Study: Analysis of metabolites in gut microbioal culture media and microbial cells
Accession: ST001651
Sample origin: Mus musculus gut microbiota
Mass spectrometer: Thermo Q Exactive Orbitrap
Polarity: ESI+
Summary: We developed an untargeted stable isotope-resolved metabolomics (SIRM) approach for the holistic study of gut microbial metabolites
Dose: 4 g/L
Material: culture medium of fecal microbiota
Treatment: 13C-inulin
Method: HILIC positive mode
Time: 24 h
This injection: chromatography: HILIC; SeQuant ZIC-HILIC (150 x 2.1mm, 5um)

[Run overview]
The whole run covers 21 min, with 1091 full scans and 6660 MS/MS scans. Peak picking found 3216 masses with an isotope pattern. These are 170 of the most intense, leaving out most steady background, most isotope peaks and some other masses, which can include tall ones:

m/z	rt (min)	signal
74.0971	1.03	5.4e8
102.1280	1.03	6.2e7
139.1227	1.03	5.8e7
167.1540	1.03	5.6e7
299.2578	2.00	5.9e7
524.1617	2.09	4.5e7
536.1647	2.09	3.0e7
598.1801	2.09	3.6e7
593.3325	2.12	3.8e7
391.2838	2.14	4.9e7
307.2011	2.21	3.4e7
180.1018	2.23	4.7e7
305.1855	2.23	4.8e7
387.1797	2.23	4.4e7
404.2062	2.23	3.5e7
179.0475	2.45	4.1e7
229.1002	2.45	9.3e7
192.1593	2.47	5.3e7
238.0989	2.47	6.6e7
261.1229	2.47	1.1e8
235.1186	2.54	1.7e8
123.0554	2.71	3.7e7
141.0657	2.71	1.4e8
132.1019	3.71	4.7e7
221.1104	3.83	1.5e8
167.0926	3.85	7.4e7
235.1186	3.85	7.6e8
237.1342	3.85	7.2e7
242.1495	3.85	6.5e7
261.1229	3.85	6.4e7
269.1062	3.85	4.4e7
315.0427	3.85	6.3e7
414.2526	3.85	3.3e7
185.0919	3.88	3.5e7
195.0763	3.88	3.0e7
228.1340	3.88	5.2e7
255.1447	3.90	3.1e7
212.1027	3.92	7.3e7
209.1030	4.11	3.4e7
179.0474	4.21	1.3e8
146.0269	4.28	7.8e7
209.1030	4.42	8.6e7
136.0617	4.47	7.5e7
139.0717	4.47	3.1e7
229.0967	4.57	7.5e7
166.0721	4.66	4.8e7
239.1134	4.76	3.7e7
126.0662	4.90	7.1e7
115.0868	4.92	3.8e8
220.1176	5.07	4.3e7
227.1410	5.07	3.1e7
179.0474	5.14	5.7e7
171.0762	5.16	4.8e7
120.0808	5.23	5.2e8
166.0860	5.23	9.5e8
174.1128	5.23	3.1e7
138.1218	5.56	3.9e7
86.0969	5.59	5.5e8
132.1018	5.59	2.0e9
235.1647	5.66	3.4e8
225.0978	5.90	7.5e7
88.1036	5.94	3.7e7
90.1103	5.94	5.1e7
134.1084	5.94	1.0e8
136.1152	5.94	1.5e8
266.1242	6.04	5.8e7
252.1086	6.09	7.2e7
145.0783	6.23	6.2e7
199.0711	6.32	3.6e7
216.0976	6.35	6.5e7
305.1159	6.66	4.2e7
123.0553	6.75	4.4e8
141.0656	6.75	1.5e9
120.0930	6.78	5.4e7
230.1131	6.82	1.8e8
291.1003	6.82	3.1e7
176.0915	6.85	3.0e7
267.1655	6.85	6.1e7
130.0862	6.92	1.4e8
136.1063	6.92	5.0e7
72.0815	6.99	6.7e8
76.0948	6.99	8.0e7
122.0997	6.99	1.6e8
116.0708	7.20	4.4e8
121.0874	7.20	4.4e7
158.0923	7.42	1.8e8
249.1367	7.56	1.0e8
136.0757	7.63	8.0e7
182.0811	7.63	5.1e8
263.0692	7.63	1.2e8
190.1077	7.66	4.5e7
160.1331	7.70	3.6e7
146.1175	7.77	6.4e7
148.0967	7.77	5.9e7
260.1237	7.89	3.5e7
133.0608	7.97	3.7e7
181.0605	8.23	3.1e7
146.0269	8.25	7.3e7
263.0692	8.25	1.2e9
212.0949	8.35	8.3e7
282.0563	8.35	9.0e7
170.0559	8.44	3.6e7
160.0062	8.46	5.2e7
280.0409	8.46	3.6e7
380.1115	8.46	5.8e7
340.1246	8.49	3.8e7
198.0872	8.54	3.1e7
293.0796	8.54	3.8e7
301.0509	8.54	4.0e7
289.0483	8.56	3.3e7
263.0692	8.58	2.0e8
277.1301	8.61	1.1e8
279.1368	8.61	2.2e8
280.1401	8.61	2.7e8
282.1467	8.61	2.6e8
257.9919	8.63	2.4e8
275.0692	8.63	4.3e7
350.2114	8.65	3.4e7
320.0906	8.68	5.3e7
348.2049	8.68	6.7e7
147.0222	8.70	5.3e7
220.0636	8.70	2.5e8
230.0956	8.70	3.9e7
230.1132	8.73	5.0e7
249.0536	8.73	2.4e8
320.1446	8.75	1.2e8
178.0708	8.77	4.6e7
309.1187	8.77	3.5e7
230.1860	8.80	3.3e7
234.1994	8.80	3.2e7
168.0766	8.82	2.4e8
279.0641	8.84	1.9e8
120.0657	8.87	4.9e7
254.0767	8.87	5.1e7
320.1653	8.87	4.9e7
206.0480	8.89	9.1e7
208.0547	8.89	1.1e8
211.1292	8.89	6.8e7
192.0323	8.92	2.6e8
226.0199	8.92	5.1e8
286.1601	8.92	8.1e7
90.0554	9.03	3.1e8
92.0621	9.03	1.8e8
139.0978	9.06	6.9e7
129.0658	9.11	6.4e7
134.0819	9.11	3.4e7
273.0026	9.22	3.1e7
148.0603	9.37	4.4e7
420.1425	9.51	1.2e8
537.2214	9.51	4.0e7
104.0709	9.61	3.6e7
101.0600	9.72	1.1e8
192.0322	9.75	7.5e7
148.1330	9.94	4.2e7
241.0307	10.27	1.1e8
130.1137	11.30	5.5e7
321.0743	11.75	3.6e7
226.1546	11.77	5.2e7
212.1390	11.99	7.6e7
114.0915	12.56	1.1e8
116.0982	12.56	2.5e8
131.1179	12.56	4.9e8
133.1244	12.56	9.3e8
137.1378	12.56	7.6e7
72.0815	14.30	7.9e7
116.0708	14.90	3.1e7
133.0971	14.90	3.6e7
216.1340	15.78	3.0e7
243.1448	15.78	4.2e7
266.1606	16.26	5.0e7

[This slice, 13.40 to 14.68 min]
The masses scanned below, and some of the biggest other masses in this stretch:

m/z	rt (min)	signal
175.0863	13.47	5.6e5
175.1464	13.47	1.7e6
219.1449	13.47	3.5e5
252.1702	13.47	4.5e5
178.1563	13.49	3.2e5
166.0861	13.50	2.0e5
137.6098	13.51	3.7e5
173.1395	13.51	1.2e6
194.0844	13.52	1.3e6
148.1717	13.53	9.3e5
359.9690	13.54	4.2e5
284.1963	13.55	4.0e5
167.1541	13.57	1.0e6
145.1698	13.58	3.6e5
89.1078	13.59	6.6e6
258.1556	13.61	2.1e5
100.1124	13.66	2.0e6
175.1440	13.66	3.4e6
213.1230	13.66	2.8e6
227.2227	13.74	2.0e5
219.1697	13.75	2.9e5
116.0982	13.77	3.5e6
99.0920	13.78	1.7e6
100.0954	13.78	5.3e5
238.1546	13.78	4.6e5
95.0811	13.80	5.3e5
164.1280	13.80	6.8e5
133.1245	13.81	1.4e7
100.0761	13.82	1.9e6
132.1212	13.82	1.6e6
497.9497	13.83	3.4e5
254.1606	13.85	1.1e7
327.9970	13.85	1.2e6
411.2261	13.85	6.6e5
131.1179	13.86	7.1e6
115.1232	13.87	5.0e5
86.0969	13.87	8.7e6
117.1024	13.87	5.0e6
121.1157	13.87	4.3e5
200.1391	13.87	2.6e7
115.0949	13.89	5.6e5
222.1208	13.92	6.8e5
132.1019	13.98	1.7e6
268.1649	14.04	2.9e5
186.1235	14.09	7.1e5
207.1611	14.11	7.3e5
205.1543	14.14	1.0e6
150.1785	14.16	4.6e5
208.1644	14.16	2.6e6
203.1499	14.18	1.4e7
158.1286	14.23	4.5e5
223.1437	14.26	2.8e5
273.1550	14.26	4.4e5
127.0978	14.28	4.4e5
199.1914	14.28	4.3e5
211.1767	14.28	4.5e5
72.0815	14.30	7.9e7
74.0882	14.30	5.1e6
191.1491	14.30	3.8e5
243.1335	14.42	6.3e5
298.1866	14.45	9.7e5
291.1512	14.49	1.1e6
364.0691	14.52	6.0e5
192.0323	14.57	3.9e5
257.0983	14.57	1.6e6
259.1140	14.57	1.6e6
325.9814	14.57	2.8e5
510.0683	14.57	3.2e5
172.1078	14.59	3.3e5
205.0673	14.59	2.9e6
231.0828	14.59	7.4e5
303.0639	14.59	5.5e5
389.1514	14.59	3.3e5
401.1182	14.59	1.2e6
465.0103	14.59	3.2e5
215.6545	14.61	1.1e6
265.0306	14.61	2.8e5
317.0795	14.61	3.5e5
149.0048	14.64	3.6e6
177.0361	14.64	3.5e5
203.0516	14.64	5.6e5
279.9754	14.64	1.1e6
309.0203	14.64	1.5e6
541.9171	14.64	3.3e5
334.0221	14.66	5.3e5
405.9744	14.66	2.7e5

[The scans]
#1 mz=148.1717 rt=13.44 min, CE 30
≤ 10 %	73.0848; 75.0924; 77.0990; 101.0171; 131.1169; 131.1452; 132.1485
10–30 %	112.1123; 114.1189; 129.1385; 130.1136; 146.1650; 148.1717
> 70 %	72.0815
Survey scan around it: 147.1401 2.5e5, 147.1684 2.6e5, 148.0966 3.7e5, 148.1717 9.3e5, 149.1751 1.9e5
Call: [M+H]+ of C7H19N3; best candidate, uncertain: spermidine, NCCCCNCCCN. Class: Organonitrogen compounds. The selected precursor is its M+2 isotope peak.

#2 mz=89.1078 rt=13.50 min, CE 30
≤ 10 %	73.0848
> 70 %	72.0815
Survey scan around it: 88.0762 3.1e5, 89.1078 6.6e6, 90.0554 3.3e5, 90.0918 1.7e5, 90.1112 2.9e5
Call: Likely formula C4H12N2 ([M+H]+, ion C4H13N2+). Class: Organonitrogen compounds.
Chance of each structure for C4H12N2 [M+H]+:
Putrescine, NCCCCN 0.16
1,1-Dimethylethylenediamine, CN(C)CCN 0.05
N-Ethylethylenediamine, CCNCCN 0.03
none of these 0.76
Annotated peaks:
72.0815 C4H10N+ (NH3 lost)

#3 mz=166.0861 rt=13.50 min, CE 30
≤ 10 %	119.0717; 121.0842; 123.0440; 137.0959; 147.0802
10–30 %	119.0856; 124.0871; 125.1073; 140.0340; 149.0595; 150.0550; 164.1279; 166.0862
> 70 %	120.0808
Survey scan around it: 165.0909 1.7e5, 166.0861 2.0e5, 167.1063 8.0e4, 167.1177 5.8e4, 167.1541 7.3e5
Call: Likely formula C9H11NO2 ([M+H]+, ion C9H12NO2+).
Chance of each structure for C9H11NO2 [M+H]+:
Phenylalanine, NC(Cc1ccccc1)C(=O)O 0.17
none of these 0.83
Annotated peaks:
120.0808 C8H10N+ (CH2O2 lost)
123.0440 C7H7O2+ (C2H5N lost)
149.0595 C9H9O2+ (NH3 lost)
150.0550 C8H8NO2+ (CH4 lost)
166.0862 precursor

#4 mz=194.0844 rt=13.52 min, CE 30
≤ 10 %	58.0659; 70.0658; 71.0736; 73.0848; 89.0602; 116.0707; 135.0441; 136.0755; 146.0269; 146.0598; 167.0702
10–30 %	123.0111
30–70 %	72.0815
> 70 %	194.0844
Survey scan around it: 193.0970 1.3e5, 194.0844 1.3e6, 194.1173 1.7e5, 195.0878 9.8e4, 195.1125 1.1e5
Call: Composition C7H16NO3S+; not identified further. Class: Organic sulfonic acids and derivatives.
Chance of each structure:
C=C[N+](C)(C)CCCS(=O)(=O)O as [M]+ (in silico) 0.15
3-[2-hydroxypropyl(methyl)amino]propane-1-sulfonic acid, CC(O)CN(C)CCCS(=O)(=O)O as [M+H-H2O]+ 0.08
C[N+](C)(CCO)CCCS(=O)(=O)[O-] as [M+H-H2O]+ 0.06
none of these 0.71
Annotated peaks:
70.0658 C4H8N+
72.0815 C4H10N+
116.0707 C5H10NO2+ (C2H6OS lost)
123.0111 C3H7O3S+ (C4H9N lost)
146.0269 C5H8NO2S+
194.0844 precursor

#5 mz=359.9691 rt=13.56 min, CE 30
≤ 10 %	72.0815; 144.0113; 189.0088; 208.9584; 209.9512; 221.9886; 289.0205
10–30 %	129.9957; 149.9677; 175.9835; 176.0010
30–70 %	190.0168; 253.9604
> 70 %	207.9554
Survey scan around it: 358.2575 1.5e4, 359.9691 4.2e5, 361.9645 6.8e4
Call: By mass alone: 72.0815 C4H10N+. Formula candidates: C8H10NO11S2+, score 0.12.

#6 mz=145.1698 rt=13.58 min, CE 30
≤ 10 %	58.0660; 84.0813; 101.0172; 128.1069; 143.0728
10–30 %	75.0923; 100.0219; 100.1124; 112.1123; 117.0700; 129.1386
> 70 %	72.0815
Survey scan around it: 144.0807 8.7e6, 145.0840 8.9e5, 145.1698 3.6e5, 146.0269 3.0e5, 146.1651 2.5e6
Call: Composition C8H21N2+; not identified further. Class: Organonitrogen compounds.
Annotated peaks:
58.0660 C3H8N+ (C5H13N lost)
72.0815 C4H10N+ (C4H11N lost)
75.0923 C3H11N2+ (C5H10 lost)
100.1124 C6H14N+ (C2H7N lost)
129.1386 C7H17N2+ (CH4 lost)

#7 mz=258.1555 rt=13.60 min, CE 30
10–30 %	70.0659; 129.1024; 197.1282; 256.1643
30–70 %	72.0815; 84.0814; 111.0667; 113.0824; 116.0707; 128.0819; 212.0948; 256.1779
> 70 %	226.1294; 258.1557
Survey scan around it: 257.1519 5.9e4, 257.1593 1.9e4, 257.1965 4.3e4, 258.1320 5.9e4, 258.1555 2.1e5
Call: Best ion formula, uncertain: C10H20N5O3+. This spectrum alone may not be enough to confirm it.
Chance of each structure for C10H19N5O3 [M+H]+:
CC(O)C1NC(=O)C(CCCNC(=N)N)NC1=O (in silico) 0.10
none of these 0.90
Annotated peaks:
70.0659 C4H8N+
72.0815 C4H10N+
84.0814 C5H10N+
111.0667 C4H7N4+
113.0824 C4H9N4+
116.0707 C5H10NO2+
128.0819 C5H10N3O+
129.1024 C6H13N2O+
226.1294 C9H16N5O2+ (CH4O lost)
258.1557 precursor

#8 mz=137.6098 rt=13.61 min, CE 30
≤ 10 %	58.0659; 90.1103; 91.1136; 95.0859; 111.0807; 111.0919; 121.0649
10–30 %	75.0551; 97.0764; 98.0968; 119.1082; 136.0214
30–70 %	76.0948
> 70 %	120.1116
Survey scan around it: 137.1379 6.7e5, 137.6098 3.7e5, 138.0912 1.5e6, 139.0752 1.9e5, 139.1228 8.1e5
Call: Unknown. The spectrum may be mixed.

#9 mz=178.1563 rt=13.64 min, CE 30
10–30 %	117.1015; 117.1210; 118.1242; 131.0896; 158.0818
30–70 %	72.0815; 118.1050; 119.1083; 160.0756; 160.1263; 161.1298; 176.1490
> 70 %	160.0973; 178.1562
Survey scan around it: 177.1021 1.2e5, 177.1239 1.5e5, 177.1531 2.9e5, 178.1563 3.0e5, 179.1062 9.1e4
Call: Mass differences fit NH3 to 161.1298. By mass alone: 72.0815 C4H10N+.

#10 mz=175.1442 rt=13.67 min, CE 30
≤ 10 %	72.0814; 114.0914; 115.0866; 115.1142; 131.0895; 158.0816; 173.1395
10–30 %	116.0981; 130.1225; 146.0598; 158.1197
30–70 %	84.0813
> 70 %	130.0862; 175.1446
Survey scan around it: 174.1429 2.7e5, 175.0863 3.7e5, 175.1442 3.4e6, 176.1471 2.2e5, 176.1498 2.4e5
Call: Likely formula C8H18N2O2 ([M+H]+, ion C8H19N2O2+).
Annotated peaks:
72.0814 C4H10N+
84.0813 C5H10N+ (C3H9NO2 lost)
114.0914 C6H12NO+ (C2H7NO lost)
115.0866 C5H11N2O+ (C3H8O lost)
130.0862 C6H12NO2+ (C2H7N lost)
130.1225 C7H16NO+ (CH3NO lost)
175.1446 precursor

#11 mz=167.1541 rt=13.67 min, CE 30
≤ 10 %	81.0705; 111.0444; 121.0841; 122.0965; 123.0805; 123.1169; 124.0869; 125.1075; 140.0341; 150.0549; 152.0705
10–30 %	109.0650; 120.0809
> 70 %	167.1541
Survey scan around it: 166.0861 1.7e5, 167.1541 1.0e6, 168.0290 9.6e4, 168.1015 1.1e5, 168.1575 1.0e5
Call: Composition C10H19N2+; not identified further. This ion alone may not settle the call.

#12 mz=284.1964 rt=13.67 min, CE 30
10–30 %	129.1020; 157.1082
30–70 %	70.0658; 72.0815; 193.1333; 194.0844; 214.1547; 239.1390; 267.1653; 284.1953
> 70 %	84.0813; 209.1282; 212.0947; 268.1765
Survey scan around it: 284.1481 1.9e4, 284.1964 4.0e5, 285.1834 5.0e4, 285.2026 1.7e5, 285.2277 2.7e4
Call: Mass differences fit C2H7N to 239.1390, C3H9NO2 to 193.1333. By mass alone: 84.0813 C5H10N+, 72.0815 C4H10N+, 70.0658 C4H8N+.

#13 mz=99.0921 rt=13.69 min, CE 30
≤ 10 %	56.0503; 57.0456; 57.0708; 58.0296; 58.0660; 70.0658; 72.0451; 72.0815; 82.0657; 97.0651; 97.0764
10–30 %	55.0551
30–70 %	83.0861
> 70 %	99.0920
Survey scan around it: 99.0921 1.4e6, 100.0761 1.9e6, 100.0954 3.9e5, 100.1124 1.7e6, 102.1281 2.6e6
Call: Mass differences fit NH3 to 82.0657. By mass alone: 82.0657 C5H8N+, 72.0815 C4H10N+.

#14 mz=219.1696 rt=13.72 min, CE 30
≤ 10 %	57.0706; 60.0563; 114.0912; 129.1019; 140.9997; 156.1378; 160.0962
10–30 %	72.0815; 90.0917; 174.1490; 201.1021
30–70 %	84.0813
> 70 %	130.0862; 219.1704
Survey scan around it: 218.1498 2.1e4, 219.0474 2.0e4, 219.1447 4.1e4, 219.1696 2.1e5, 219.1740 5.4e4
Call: Likely formula C10H22N2O3 ([M+H]+, ion C10H23N2O3+). Class: Carboxylic acids and derivatives.
Chance of each structure for C10H22N2O3 [M+H]+:
CCC(O)CNCCCCC(N)C(=O)O (in silico) 0.05
CC(O)C(C)NCCCCC(N)C(=O)O (in silico) 0.04
NC(CCCCNCCCCO)C(=O)O (in silico) 0.03
none of these 0.88
Annotated peaks:
57.0706 C4H9+
72.0815 C4H10N+
84.0813 C5H10N+
90.0917 C4H12NO+
114.0912 C6H12NO+
129.1019 C6H13N2O+ (C4H10O2 lost)
130.0862 C6H12NO2+ (C4H11NO lost)
156.1378 C9H18NO+ (CH5NO2 lost)
160.0962 C7H14NO3+ (C3H9N lost)
174.1490 C9H20NO2+ (CH3NO lost)
219.1704 precursor

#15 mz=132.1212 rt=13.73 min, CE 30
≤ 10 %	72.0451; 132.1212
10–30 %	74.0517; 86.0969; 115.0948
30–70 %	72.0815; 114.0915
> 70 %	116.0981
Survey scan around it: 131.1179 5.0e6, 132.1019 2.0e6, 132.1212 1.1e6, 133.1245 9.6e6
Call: Composition C6H15N2O+; not identified further. The selected precursor is its M+1 isotope peak. The spectrum may be mixed.

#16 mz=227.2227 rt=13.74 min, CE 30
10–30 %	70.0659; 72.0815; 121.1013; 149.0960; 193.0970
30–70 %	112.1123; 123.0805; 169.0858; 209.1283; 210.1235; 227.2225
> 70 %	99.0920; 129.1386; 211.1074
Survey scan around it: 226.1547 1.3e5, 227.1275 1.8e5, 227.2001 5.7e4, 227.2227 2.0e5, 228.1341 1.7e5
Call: By mass alone: 129.1386 C7H17N2+, 112.1123 C7H14N+, 99.0920 C5H11N2+, 72.0815 C4H10N+, 70.0659 C4H8N+. The spectrum may be mixed.

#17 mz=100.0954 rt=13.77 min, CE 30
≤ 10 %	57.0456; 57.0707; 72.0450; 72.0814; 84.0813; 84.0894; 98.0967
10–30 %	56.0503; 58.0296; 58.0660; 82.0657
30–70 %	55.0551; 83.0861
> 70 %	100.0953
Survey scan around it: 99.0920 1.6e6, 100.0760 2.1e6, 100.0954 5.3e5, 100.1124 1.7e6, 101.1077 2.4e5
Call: No confident match or formula. The spectrum may be mixed.

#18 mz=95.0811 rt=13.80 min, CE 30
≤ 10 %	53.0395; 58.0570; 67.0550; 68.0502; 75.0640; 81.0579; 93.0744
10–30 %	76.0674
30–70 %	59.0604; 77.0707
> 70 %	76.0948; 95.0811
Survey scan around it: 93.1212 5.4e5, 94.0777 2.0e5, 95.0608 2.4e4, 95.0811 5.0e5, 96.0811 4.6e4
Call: Mass differences fit H2O to 77.0707, 2 H2O to 59.0604. By mass alone: 77.0707 C2H9N2O+.

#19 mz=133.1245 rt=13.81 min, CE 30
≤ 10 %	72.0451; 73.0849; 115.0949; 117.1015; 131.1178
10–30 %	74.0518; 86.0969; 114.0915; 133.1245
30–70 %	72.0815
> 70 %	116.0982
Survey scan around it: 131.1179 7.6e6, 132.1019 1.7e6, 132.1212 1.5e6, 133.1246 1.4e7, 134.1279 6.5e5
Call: Composition C6H15N2O+; not identified further. The selected precursor is its M+2 isotope peak.

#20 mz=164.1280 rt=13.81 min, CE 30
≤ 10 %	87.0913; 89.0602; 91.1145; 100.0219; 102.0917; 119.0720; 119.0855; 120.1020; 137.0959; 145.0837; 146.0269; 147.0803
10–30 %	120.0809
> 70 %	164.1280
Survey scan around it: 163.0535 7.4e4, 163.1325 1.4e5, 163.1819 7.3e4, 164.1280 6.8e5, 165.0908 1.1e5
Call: Best ion formula, uncertain: C7H18NO3+.

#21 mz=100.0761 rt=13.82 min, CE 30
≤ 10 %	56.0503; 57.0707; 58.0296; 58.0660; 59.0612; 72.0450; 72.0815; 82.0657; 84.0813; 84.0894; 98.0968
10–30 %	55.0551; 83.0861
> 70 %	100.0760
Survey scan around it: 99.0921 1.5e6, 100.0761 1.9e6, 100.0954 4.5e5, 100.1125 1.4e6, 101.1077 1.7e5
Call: Composition C5H10NO+; not identified further. The spectrum may be mixed.
Annotated peaks:
55.0551 C4H7+ (CH3NO lost)
56.0503 C3H6N+ (C2H4O lost)
57.0707 C4H9+ (HNCO lost)
58.0296 C2H4NO+ (C3H6 lost)
58.0660 C3H8N+ (C2H2O lost)
72.0450 C3H6NO+ (C2H4 lost)
72.0815 C4H10N+ (CO lost)
82.0657 C5H8N+ (H2O lost)
100.0760 precursor

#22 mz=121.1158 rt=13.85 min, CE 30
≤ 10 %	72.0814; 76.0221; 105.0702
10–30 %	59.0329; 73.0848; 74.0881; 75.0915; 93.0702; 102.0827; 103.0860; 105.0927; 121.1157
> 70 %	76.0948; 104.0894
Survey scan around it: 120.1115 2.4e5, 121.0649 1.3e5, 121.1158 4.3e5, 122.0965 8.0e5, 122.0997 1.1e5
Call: Mass differences fit NH3 to 104.0894, CH3NO to 76.0948.

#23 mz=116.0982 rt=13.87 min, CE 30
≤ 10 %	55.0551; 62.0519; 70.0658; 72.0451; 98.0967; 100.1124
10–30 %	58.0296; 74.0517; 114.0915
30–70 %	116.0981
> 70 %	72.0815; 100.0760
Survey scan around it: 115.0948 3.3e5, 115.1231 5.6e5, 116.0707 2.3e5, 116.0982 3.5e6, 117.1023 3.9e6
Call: Mass differences fit C3H6 to 74.0517.

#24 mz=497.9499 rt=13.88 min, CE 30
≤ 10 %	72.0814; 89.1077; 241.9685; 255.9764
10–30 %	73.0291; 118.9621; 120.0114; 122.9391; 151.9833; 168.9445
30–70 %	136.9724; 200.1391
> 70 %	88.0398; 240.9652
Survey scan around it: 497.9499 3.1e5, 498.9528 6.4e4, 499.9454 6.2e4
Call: By mass alone: 89.1077 C4H13N2+, 88.0398 C3H6NO2+, 73.0291 C3H5O2+, 72.0814 C4H10N+.

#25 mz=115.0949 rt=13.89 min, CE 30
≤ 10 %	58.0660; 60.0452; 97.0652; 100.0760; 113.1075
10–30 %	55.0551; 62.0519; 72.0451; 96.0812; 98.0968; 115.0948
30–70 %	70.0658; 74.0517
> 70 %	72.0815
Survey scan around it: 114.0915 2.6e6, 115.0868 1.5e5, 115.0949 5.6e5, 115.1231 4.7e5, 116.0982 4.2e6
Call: Best ion formula, uncertain: C6H12NO+. The selected precursor is its M+1 isotope peak. The spectrum may be mixed.

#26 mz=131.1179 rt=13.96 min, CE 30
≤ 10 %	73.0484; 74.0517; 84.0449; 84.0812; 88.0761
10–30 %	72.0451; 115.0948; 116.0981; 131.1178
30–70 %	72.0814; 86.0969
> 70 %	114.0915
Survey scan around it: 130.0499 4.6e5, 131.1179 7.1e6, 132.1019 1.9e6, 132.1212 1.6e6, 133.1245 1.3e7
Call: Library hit: N-acetylputrescine; C6H14N2O; [M+H]+; CC(=O)NCCCCN. Belongs to Organic acids and derivatives > Carboximidic acids and derivatives.
Annotated peaks:
72.0451 C3H6NO+ (C3H9N lost)
72.0814 C4H10N+ from *CCCCN
84.0812 C5H10N+ (CH5NO lost)
86.0969 C5H12N+ (CH3NO lost)
114.0915 C6H12NO+ (NH3 lost)
131.1178 precursor

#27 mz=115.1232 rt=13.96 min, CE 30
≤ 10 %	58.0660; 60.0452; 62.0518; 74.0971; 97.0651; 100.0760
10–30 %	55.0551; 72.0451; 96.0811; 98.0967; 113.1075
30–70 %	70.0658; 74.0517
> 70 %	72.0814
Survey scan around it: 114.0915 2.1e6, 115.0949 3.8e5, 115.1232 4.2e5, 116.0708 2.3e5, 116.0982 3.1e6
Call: Likely formula C6H14N2 ([M+H]+, ion C6H15N2+). The spectrum may be mixed.
Annotated peaks:
55.0551 C4H7+ (C2H8N2 lost)
58.0660 C3H8N+ (C3H7N lost)
70.0658 C4H8N+ (C2H7N lost)
72.0814 C4H10N+ (C2H5N lost)
74.0971 C4H12N+ (C2H3N lost)
98.0967 C6H12N+ (NH3 lost)

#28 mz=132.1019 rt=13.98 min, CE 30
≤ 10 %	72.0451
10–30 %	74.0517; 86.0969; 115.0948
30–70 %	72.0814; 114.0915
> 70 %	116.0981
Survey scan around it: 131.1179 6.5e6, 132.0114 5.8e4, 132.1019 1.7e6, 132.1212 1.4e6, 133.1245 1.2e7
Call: Likely formula C6H13NO2 ([M+H]+, ion C6H14NO2+). Much of the strong signal is not assigned to this ion.

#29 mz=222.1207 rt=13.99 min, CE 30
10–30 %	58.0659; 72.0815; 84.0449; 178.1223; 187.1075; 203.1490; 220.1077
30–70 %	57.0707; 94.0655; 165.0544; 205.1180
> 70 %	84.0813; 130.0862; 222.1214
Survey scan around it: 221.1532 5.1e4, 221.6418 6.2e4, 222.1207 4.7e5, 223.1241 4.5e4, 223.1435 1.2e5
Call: By mass alone: 130.0862 C6H12NO2+, 94.0655 C6H8N+, 84.0813 C5H10N+, 84.0449 C4H6NO+, 72.0815 C4H10N+.

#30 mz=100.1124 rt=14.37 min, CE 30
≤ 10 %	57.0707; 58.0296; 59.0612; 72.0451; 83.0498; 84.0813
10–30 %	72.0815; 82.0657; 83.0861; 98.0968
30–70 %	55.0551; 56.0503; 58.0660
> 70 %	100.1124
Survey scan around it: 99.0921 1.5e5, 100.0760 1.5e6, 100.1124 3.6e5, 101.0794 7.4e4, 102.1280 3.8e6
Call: Likely formula C6H13N ([M+H]+, ion C6H14N+). The spectrum may be mixed.
Chance of each structure for C6H13N [M+H]+:
Hexamethyleneimine, C1CCCNCC1 0.07
4-Methylpiperidine, CC1CCNCC1 0.04
none of these 0.89
Annotated peaks:
55.0551 C4H7+ (C2H7N lost)
56.0503 C3H6N+ (C3H8 lost)
57.0707 C4H9+ (C2H5N lost)
58.0660 C3H8N+ (C3H6 lost)
72.0815 C4H10N+ (C2H4 lost)
83.0861 C6H11+ (NH3 lost)
84.0813 C5H10N+ (CH4 lost)
100.1124 precursor

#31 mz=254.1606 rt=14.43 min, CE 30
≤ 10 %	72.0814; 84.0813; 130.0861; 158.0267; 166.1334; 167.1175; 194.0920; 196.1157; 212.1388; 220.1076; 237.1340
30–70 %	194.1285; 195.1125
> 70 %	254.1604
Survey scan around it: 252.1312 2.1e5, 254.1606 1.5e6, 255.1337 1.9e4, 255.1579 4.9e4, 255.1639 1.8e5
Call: [M+H]+ of C11H19N5O2; a weak lead is Verpacamide A, NC(N)=NCCCC1NC(=O)C2CCCN2C1=O or something close to it. Class: Carboxylic acids and derivatives.
Annotated peaks:
72.0814 C4H10N+
84.0813 C5H10N+
166.1334 C9H16N3+ (C2H4N2O2 lost)
167.1175 C9H15N2O+ (C2H5N3O lost)
194.1285 C10H16N3O+ (CH4N2O lost)
195.1125 C10H15N2O2+ (CH5N3 lost)
237.1340 C11H17N4O2+ (NH3 lost)
254.1604 precursor

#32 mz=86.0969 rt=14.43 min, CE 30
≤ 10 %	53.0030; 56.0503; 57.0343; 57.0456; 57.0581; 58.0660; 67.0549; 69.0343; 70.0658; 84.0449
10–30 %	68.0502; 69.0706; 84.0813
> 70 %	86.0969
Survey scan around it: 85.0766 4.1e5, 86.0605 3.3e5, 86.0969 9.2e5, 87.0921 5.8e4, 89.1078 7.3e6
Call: Likely formula C5H11N ([M+H]+, ion C5H12N+).

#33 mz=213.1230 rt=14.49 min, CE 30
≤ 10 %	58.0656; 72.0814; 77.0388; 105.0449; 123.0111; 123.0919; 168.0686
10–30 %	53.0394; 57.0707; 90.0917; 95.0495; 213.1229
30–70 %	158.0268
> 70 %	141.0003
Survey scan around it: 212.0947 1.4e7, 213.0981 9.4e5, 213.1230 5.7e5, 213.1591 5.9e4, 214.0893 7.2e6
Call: Composition C10H17N2O3+; not identified further. This ion alone may not settle the call. The spectrum may be mixed.

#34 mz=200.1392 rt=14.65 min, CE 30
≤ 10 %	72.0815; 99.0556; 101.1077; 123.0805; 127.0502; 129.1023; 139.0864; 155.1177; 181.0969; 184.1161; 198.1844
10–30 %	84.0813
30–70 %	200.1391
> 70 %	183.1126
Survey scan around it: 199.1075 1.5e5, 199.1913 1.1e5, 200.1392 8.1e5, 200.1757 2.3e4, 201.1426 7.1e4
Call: Composition C9H18N3O2+; not identified further.
Annotated peaks:
84.0813 C5H10N+
99.0556 C4H7N2O+
101.1077 C5H13N2+ (C4H5NO2 lost)
123.0805 C8H11O+ (CH7N3O lost)
127.0502 C5H7N2O2+ (C4H11N lost)
129.1023 C6H13N2O+ (C3H5NO lost)
155.1177 C8H15N2O+ (CH3NO lost)
183.1126 C9H15N2O2+ (NH3 lost)
200.1391 precursor

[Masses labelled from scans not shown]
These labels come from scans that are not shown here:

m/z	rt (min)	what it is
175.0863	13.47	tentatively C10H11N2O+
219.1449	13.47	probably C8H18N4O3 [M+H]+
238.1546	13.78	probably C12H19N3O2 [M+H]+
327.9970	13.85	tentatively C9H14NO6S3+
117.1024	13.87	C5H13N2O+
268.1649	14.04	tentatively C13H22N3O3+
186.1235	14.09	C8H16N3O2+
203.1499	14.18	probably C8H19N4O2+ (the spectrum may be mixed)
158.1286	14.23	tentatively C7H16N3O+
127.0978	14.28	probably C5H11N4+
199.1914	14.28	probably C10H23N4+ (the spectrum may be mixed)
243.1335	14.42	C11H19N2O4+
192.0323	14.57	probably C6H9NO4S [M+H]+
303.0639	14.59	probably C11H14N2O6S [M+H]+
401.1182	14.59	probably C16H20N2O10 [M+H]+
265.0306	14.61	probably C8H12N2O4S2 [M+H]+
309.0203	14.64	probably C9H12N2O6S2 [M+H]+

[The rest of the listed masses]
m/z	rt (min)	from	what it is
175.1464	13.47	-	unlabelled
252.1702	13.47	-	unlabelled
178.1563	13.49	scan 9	unlabelled
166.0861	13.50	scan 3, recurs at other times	probably C9H11NO2 [M+H]+ (perhaps background, or a peak's tail)
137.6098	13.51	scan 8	unlabelled
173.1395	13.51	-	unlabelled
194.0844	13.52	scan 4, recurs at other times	C7H16NO3S+ (perhaps background, or a peak's tail)
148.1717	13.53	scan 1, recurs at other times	perhaps an isotope peak of C7H20N3+ (perhaps background, or a peak's tail)
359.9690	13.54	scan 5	unlabelled
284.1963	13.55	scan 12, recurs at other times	unlabelled (perhaps background, or a peak's tail)
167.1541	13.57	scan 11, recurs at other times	probably C10H19N2+ (perhaps background, or a peak's tail)
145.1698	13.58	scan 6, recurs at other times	C8H21N2+ (perhaps background, or a peak's tail)
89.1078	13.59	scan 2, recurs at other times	probably C4H12N2 [M+H]+ (perhaps background, or a peak's tail)
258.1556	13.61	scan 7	tentatively C10H20N5O3+
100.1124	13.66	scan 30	probably C6H13N [M+H]+ (the spectrum may be mixed)
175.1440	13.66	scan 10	probably C8H18N2O2 [M+H]+
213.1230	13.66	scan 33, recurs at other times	probably C10H17N2O3+ (the spectrum may be mixed) (perhaps background, or a peak's tail)
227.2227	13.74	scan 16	unlabelled
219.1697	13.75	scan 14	probably C10H22N2O3 [M+H]+
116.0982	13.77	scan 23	unlabelled
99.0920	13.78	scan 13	unlabelled
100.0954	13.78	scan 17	unlabelled
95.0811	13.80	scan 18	unlabelled
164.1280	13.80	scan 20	tentatively C7H18NO3+
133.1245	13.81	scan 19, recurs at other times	perhaps an isotope peak of C6H15N2O+ (perhaps background, or a peak's tail)
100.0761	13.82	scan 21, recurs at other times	C5H10NO+ (the spectrum may be mixed) (perhaps background, or a peak's tail)
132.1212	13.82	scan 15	perhaps an isotope peak of C6H15N2O+
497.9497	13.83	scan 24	unlabelled
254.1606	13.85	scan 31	tentatively Verpacamide A or an isomer, C11H19N5O2 [M+H]+
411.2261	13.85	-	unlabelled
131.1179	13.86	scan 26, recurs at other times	putatively N-acetylputrescine, C6H14N2O [M+H]+ (perhaps background, or a peak's tail)
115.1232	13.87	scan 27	probably C6H14N2 [M+H]+ (the spectrum may be mixed)
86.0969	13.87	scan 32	probably C5H11N [M+H]+
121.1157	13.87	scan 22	unlabelled
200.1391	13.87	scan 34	C9H18N3O2+
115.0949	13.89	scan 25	perhaps an isotope peak of C6H12NO+
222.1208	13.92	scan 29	unlabelled
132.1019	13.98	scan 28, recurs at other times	probably C6H13NO2 [M+H]+ (the spectrum may be mixed) (perhaps background, or a peak's tail)
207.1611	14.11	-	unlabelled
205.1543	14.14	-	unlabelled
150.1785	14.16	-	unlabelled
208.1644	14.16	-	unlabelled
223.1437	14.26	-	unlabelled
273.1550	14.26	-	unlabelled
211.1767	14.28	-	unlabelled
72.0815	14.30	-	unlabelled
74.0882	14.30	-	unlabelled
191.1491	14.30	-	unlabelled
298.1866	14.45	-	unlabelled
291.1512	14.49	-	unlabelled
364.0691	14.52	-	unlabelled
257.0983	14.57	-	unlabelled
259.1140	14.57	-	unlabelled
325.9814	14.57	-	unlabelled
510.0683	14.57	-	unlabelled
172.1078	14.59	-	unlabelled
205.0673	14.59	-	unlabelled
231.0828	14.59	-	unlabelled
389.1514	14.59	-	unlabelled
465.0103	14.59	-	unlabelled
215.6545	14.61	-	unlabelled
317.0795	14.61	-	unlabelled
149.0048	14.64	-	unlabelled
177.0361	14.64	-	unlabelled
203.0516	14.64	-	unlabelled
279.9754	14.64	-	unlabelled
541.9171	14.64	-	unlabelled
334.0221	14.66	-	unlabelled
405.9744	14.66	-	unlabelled